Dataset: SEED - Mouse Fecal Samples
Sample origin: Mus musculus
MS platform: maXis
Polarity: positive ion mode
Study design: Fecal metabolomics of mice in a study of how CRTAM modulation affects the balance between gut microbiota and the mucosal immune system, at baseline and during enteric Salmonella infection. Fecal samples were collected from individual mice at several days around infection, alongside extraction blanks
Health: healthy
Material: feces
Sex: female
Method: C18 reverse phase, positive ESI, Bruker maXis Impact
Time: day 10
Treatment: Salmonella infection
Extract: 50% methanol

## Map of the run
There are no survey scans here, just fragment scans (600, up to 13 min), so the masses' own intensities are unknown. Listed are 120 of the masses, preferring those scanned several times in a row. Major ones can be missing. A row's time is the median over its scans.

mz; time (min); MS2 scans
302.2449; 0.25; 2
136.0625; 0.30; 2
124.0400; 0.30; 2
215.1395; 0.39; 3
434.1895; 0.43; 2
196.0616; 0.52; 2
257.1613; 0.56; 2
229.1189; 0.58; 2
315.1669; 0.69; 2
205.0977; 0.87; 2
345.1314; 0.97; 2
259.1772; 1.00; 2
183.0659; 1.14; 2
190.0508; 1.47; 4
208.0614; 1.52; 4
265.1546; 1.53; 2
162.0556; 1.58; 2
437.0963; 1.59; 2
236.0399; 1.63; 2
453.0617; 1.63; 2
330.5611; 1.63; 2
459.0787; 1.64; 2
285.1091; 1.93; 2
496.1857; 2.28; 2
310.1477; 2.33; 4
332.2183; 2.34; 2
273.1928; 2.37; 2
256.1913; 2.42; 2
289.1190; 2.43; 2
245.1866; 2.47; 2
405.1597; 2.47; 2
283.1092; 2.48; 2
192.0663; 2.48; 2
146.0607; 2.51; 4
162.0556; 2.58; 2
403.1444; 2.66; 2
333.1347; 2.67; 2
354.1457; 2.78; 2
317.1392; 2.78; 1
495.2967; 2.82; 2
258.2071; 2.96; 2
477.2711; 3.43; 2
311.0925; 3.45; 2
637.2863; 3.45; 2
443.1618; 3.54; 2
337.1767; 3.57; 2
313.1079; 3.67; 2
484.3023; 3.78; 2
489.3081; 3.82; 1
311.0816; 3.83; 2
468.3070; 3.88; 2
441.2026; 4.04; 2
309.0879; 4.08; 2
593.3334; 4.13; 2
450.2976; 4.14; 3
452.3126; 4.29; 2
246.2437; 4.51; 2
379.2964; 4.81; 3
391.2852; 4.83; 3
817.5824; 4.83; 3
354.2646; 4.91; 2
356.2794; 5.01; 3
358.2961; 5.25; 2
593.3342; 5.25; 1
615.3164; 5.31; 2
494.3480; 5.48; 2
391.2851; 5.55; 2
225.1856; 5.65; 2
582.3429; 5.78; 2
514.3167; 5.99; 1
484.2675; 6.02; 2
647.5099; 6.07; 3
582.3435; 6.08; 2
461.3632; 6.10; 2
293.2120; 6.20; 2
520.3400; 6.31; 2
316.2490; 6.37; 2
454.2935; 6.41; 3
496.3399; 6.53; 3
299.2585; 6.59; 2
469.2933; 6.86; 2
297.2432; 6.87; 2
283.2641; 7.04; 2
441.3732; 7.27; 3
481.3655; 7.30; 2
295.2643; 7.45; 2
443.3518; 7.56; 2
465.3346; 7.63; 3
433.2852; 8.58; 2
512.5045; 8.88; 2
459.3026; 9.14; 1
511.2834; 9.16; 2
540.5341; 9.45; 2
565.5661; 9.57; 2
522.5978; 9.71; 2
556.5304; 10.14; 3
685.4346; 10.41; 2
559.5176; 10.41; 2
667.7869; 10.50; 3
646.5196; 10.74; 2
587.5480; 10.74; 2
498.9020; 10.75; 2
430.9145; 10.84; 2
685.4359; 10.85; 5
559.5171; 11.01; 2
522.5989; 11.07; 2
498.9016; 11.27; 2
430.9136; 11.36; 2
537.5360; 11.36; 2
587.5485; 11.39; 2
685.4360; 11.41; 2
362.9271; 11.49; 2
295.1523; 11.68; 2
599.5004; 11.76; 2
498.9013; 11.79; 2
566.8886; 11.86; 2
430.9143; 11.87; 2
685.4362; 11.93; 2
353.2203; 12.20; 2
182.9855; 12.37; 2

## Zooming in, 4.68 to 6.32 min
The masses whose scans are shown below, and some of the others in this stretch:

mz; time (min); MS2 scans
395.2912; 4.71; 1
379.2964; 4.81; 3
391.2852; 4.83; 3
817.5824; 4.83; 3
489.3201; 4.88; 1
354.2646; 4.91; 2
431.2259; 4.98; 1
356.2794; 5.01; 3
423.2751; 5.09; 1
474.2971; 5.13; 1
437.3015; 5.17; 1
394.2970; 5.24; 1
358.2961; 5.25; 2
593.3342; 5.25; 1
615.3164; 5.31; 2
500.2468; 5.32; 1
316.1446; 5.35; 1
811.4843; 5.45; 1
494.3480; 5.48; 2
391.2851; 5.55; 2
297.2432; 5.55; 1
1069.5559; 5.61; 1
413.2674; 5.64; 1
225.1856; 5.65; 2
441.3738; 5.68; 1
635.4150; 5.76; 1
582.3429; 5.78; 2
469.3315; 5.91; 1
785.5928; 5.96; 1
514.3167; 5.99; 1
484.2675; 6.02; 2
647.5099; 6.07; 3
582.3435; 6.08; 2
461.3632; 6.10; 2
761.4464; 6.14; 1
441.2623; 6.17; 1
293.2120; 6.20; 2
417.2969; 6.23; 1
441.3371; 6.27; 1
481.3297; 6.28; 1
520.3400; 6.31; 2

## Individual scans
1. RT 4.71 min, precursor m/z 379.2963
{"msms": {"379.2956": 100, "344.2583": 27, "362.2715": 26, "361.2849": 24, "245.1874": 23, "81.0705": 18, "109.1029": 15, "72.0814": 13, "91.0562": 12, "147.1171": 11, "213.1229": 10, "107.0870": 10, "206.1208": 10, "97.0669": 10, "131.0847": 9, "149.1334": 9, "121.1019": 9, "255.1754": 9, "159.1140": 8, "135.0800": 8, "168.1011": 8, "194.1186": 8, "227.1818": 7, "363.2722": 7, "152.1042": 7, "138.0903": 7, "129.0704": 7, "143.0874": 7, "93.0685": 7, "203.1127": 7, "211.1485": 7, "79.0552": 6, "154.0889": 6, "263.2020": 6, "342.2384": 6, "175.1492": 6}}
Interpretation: The ion is C22H39N2O3+. Confidence 0.93.
Assigned peaks: 72.0814 C4H10N+; 79.0552 C6H7+; 81.0705 C6H9+; 107.0870 C8H11+; 121.1019 C9H13+; 129.0704 C10H9+; 147.1171 C11H15+; 149.1334 C11H17+; 159.1140 C7H15N2O2+; 175.1492 C13H19+; 194.1186 C11H16NO2+ (C11H23NO lost); 245.1874 C12H25N2O3+ (C10H14 lost); 263.2020 C17H27O2+ (C5H12N2O lost); 344.2583 C22H34NO2+ (H2O + NH3 lost); 361.2849 C22H37N2O2+ (H2O lost); 362.2715 C22H36NO3+ (NH3 lost); 379.2956 precursor

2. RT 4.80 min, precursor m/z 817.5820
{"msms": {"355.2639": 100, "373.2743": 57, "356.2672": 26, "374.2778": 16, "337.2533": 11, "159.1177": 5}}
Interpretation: The ion is C48H81O10+. Confidence 1.00. Likely class: Steroids and steroid derivatives.
Assigned peaks: 159.1177 C12H15+; 337.2533 C24H33O+; 355.2639 C24H35O2+; 373.2743 C24H37O3+

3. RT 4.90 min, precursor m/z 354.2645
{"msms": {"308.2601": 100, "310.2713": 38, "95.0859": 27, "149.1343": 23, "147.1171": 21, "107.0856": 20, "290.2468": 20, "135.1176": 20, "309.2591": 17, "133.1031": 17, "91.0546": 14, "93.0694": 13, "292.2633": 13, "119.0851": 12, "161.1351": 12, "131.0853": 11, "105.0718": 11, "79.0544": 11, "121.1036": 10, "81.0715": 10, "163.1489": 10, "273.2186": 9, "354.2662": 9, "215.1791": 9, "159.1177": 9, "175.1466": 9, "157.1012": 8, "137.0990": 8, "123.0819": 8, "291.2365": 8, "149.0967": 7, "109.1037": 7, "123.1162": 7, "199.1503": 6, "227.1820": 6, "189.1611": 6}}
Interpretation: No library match. No formula scored well. Losses from the precursor: CH2O2 to 308.2601. Small ions: 163.1489 C12H19+, 149.0967 C10H13O+, 147.1171 C11H15+, 135.1176 C10H15+, 107.0856 C8H11+, 95.0859 C7H11+, 91.0546 C7H7+, 79.0544 C6H7+.

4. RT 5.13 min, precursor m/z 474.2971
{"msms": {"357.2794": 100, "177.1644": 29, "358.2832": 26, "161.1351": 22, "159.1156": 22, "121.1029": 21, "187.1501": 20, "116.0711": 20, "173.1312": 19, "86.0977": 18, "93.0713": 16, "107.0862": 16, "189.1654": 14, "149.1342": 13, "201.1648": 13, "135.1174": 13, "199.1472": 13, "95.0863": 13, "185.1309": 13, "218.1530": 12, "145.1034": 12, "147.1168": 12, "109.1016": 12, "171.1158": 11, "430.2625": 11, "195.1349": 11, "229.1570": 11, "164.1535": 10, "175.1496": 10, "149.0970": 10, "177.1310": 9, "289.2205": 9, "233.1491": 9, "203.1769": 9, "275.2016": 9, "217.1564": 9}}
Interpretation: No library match. Ranked ion formulas (unconfirmed): C22H46NNaO6P+ 0.09. Small ions: 149.0970 C10H13O+, 147.1168 C11H15+, 135.1174 C10H15+, 116.0711 C5H10NO2+, 109.1016 C8H13+, 107.0862 C8H11+, 95.0863 C7H11+.

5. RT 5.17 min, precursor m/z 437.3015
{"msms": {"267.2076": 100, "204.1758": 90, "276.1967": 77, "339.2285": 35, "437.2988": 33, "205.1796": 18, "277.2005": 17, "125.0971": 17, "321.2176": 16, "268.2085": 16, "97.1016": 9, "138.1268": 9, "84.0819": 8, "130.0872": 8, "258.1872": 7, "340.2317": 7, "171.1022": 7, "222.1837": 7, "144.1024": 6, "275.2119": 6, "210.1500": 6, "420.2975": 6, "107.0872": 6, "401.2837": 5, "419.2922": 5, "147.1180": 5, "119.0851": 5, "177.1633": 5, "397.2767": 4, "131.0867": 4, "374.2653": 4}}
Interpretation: Tentative composition C24H41N2O5+. Confidence 0.64.
Assigned peaks: 84.0819 C5H10N+; 97.1016 C7H13+; 125.0971 C8H13O+; 130.0872 C6H12NO2+; 131.0867 C10H11+; 144.1024 C7H14NO2+; 147.1180 C11H15+; 171.1022 C9H15O3+; 204.1758 C14H22N+; 210.1500 C12H20NO2+; 258.1872 C17H24NO+ (C7H17NO4 lost); 267.2076 C15H27N2O2+ (C9H14O3 lost); 275.2119 C17H27N2O+ (C7H14O4 lost); 276.1967 C17H26NO2+ (C7H15NO3 lost); 321.2176 C18H29N2O3+ (C6H12O2 lost); 339.2285 C18H31N2O4+ (C6H10O lost); 401.2837 C24H37N2O3+ (2 H2O lost); 419.2922 C24H39N2O4+ (H2O lost); 437.2988 precursor

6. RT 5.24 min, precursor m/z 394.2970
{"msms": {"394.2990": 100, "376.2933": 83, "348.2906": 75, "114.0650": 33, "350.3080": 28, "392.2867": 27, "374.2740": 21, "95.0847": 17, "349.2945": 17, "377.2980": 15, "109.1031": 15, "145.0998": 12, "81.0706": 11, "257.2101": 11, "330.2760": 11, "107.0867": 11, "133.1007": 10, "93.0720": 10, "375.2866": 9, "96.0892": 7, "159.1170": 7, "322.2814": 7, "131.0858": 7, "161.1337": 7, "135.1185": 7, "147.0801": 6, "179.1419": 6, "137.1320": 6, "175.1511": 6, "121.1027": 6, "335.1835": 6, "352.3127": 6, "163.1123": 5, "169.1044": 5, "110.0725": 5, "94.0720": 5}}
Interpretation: Tentative composition C23H40NO4+.

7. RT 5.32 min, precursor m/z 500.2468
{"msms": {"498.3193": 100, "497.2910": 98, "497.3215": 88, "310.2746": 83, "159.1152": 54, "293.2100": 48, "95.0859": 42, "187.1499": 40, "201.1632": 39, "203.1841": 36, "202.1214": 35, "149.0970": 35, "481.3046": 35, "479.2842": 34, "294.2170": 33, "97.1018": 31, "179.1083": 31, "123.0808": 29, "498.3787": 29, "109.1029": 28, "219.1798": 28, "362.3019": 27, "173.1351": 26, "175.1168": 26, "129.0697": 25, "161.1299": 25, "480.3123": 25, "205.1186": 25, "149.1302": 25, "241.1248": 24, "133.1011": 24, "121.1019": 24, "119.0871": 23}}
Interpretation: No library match. No formula scored well. Small ions: 149.0970 C10H13O+, 133.1011 C10H13+, 121.1019 C9H13+, 97.1018 C7H13+, 95.0859 C7H11+.

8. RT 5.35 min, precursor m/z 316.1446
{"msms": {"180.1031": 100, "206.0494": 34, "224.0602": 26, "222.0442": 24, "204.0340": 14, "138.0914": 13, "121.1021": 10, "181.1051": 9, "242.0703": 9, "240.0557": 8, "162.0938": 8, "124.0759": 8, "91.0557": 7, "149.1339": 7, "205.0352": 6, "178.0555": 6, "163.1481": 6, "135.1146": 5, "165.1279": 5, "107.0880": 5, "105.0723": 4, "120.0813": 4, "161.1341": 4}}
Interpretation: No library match. No formula scored well. Small ions: 163.1481 C12H19+, 149.1339 C11H17+, 121.1021 C9H13+.

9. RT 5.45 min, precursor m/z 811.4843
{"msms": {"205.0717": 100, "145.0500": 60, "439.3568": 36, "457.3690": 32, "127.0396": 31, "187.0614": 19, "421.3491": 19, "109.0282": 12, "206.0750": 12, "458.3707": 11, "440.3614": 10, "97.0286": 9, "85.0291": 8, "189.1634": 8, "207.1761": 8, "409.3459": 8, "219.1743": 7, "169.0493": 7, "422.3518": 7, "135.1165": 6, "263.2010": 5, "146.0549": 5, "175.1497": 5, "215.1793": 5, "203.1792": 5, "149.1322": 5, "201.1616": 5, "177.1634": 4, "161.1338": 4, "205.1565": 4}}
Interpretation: Ion C43H71O14+, likely [M+H]+ of C43H70O14; structure open. Confidence 0.94. Likely class: Prenol lipids.
Assigned peaks: 85.0291 C4H5O2+; 97.0286 C5H5O2+; 109.0282 C6H5O2+; 127.0396 C6H7O3+; 135.1165 C10H15+; 145.0500 C6H9O4+; 149.1322 C11H17+; 161.1338 C12H17+; 175.1497 C13H19+; 187.0614 C8H11O5+; 205.0717 C8H13O6+; 207.1761 C14H23O+; 219.1743 C15H23O+; 263.2010 C17H27O2+; 421.3491 C30H45O+; 457.3690 C30H49O3+

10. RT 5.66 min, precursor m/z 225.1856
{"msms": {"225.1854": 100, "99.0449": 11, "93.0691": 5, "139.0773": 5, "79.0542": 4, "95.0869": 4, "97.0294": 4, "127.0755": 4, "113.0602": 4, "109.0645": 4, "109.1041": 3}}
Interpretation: The ion is C14H25O2+. Confidence 0.99.
Assigned peaks: 79.0542 C6H7+ (C8H18O2 lost); 95.0869 C7H11+ (C7H14O2 lost); 97.0294 C5H5O2+ (C9H20 lost); 99.0449 C5H7O2+ (C9H18 lost); 109.0645 C7H9O+ (C7H16O lost); 113.0602 C6H9O2+ (C8H16 lost); 127.0755 C7H11O2+ (C7H14 lost); 225.1854 precursor

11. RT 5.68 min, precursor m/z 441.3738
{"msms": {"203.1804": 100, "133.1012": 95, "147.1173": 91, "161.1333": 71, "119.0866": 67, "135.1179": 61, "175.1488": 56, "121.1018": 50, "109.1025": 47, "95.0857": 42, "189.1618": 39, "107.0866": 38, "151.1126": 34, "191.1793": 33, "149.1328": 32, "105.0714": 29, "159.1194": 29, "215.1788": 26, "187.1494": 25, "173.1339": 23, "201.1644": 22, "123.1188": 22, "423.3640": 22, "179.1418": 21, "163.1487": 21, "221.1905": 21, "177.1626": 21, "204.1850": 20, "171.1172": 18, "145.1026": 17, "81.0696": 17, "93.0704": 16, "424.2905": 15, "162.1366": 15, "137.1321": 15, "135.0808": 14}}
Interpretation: The ion is C30H49O2+. Confidence 1.00.
Assigned peaks: 81.0696 C6H9+; 93.0704 C7H9+; 95.0857 C7H11+; 105.0714 C8H9+; 107.0866 C8H11+; 109.1025 C8H13+; 119.0866 C9H11+; 121.1018 C9H13+; 133.1012 C10H13+; 135.0808 C9H11O+; 135.1179 C10H15+; 137.1321 C10H17+; 145.1026 C11H13+; 147.1173 C11H15+; 149.1328 C11H17+; 151.1126 C10H15O+; 161.1333 C12H17+; 163.1487 C12H19+; 171.1172 C13H15+; 173.1339 C13H17+; 175.1488 C13H19+; 187.1494 C14H19+; 191.1793 C14H23+; 201.1644 C15H21+; 203.1804 C15H23+; 221.1905 C15H25O+; 423.3640 C30H47O+ (H2O lost)

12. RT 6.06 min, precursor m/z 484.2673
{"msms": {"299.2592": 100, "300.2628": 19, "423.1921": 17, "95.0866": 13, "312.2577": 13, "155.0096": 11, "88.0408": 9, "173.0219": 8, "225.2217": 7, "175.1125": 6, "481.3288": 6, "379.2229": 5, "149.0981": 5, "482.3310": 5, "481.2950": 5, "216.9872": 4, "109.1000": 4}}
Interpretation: The ion is C21H43NO9P+. Confidence 0.99. Likely class: Glycerophospholipids.
Assigned peaks: 95.0866 C7H11+; 173.0219 C3H10O6P+; 175.1125 C12H15O+; 225.2217 C15H29O+; 299.2592 C18H35O3+ (C3H8NO6P lost)

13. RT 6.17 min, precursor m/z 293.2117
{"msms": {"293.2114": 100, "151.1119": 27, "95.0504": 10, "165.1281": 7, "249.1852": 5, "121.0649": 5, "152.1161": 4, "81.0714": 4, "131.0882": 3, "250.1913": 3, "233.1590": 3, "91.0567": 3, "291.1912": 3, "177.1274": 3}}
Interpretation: Ion C18H29O3+, likely [M+H]+ of C18H28O3; structure open. This scan alone may not settle the call. Confidence 0.83.
Assigned peaks: 95.0504 C6H7O+ (C12H22O2 lost); 121.0649 C8H9O+ (C10H20O2 lost); 151.1119 C10H15O+ (C8H14O2 lost); 165.1281 C11H17O+ (C7H12O2 lost); 177.1274 C12H17O+ (C6H12O2 lost); 249.1852 C16H25O2+ (C2H4O lost); 293.2114 precursor
Candidates for C18H28O3 [M+H]+, with the chance of each: CCC=CCCOC(=O)CC1CCC(=O)C1CC=CCC: 31%; CCC=CCC1C(=O)CCC1CCCCCC=CC(=O)O: 5%; Mueggelone, CCC=CCC1OC1C=CC1CCCCCCCC(=O)O1: 3%; not listed: 61%

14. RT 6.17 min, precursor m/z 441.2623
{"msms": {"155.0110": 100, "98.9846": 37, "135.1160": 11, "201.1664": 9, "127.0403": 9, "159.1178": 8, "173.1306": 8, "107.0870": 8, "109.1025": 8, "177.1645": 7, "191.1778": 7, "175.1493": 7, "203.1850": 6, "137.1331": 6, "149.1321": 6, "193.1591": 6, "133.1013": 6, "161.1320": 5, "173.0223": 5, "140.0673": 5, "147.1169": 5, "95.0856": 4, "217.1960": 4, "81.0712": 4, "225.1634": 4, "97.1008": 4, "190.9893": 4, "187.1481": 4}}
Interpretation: A weak lead: LPG O-14:1, C20H41O8P, [M+H]+. Confidence 0.53.
Assigned peaks: 81.0712 C6H9+; 95.0856 C7H11+; 97.1008 C7H13+; 98.9846 H4O4P+; 107.0870 C8H11+; 109.1025 C8H13+; 127.0403 C6H7O3+; 133.1013 C10H13+; 137.1331 C10H17+; 147.1169 C11H15+; 155.0110 C3H8O5P+; 159.1178 C12H15+; 173.0223 C3H10O6P+; 175.1493 C13H19+; 177.1645 C13H21+; 187.1481 C14H19+; 193.1591 C13H21O+; 217.1960 C16H25+; 225.1634 C10H26O3P+

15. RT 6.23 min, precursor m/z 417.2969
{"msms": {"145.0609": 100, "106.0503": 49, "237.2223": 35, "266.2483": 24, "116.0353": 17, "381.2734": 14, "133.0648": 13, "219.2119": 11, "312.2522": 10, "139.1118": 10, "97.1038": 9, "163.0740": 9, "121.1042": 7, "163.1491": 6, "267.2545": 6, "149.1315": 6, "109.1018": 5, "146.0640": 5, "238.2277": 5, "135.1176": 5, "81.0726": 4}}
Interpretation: Ion C21H41N2O6+, likely [M+H]+ of C21H40N2O6; structure open. Confidence 0.95.
Assigned peaks: 106.0503 C3H8NO3+; 109.1018 C8H13+; 116.0353 C4H6NO3+; 133.0648 C9H9O+; 135.1176 C10H15+; 139.1118 C9H15O+; 145.0609 C5H9N2O3+; 163.1491 C12H19+; 219.2119 C16H27+ (C5H14N2O6 lost); 237.2223 C16H29O+ (C5H12N2O5 lost); 266.2483 C17H32NO+ (C4H9NO5 lost)
Candidates for C21H40N2O6 [M+H]+, with the chance of each: CCCCCCCCCCCCCC(O)CC(=O)NCC(=O)NC(CO)C(=O)O (in silico): 15%; CC(C)CCCCCCCCCCC(O)CC(=O)NCC(=O)NC(CO)C(=O)O (in silico): 6%; not listed: 79%

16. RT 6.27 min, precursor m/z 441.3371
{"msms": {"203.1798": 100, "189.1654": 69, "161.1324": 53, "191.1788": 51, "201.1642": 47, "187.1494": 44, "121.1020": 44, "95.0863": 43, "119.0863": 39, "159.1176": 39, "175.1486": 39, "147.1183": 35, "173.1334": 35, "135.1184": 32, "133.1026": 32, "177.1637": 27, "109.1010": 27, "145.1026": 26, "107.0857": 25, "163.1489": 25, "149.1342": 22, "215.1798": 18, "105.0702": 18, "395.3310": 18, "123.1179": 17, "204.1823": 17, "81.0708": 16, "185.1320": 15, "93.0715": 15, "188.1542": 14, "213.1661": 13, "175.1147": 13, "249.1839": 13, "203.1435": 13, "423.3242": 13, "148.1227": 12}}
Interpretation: The ion is C29H45O3+. Confidence 1.00.
Assigned peaks: 81.0708 C6H9+; 95.0863 C7H11+; 105.0702 C8H9+; 107.0857 C8H11+; 109.1010 C8H13+; 119.0863 C9H11+; 121.1020 C9H13+; 123.1179 C9H15+; 133.1026 C10H13+; 135.1184 C10H15+; 145.1026 C11H13+; 147.1183 C11H15+; 159.1176 C12H15+; 161.1324 C12H17+; 163.1489 C12H19+; 173.1334 C13H17+; 175.1486 C13H19+; 177.1637 C13H21+; 187.1494 C14H19+; 189.1654 C14H21+; 201.1642 C15H21+; 203.1435 C14H19O+; 203.1798 C15H23+; 215.1798 C16H23+; 395.3310 C28H43O+ (CH2O2 lost)

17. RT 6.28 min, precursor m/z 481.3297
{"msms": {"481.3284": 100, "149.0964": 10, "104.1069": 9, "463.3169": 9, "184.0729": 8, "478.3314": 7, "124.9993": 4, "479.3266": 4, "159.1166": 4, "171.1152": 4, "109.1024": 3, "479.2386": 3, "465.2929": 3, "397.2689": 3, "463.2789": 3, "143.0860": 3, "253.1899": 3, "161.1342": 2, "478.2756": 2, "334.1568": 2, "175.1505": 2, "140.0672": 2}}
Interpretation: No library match. No formula scored well. Small ions: 143.0860 C11H11+, 109.1024 C8H13+, 104.1069 C5H14NO+.

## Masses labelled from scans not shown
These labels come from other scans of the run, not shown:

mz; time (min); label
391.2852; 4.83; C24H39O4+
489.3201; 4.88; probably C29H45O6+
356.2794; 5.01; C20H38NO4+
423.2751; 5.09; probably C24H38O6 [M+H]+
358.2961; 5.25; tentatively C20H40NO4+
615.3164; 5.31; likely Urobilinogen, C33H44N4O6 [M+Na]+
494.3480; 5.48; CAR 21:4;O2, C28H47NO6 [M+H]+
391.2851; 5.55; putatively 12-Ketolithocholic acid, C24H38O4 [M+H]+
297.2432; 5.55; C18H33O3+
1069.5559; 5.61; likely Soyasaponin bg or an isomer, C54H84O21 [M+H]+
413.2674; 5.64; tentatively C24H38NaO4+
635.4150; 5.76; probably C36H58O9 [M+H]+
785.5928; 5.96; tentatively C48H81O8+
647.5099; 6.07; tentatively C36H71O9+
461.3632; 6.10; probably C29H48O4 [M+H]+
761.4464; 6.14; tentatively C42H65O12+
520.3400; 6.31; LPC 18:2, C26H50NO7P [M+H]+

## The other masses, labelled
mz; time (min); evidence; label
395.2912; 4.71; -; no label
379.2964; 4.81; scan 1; C22H39N2O3+
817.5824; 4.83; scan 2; C48H81O10+
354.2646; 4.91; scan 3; no label
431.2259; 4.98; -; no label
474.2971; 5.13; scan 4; no label
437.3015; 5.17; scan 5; tentatively C24H41N2O5+
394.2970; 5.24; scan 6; tentatively C23H40NO4+
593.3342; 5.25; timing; probably [M+H]+ of the molecule that gives 615.3164 (likely Urobilinogen)
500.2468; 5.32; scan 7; no label
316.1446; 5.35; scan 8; no label
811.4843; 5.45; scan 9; probably C43H70O14 [M+H]+
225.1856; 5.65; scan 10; C14H25O2+
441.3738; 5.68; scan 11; C30H49O2+
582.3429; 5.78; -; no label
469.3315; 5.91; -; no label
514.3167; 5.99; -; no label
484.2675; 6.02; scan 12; C21H43NO9P+
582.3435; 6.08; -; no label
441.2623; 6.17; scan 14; tentatively LPG O-14:1, C20H41O8P [M+H]+
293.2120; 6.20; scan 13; probably C18H28O3 [M+H]+
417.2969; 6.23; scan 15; probably C21H40N2O6 [M+H]+
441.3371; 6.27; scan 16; C29H45O3+
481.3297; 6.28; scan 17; no label

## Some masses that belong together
- At 5.31 min, 2 masses probably come from one molecule, likely Urobilinogen (C33H44N4O6): 615.3164 [M+Na]+ and 593.3342 [M+H]+.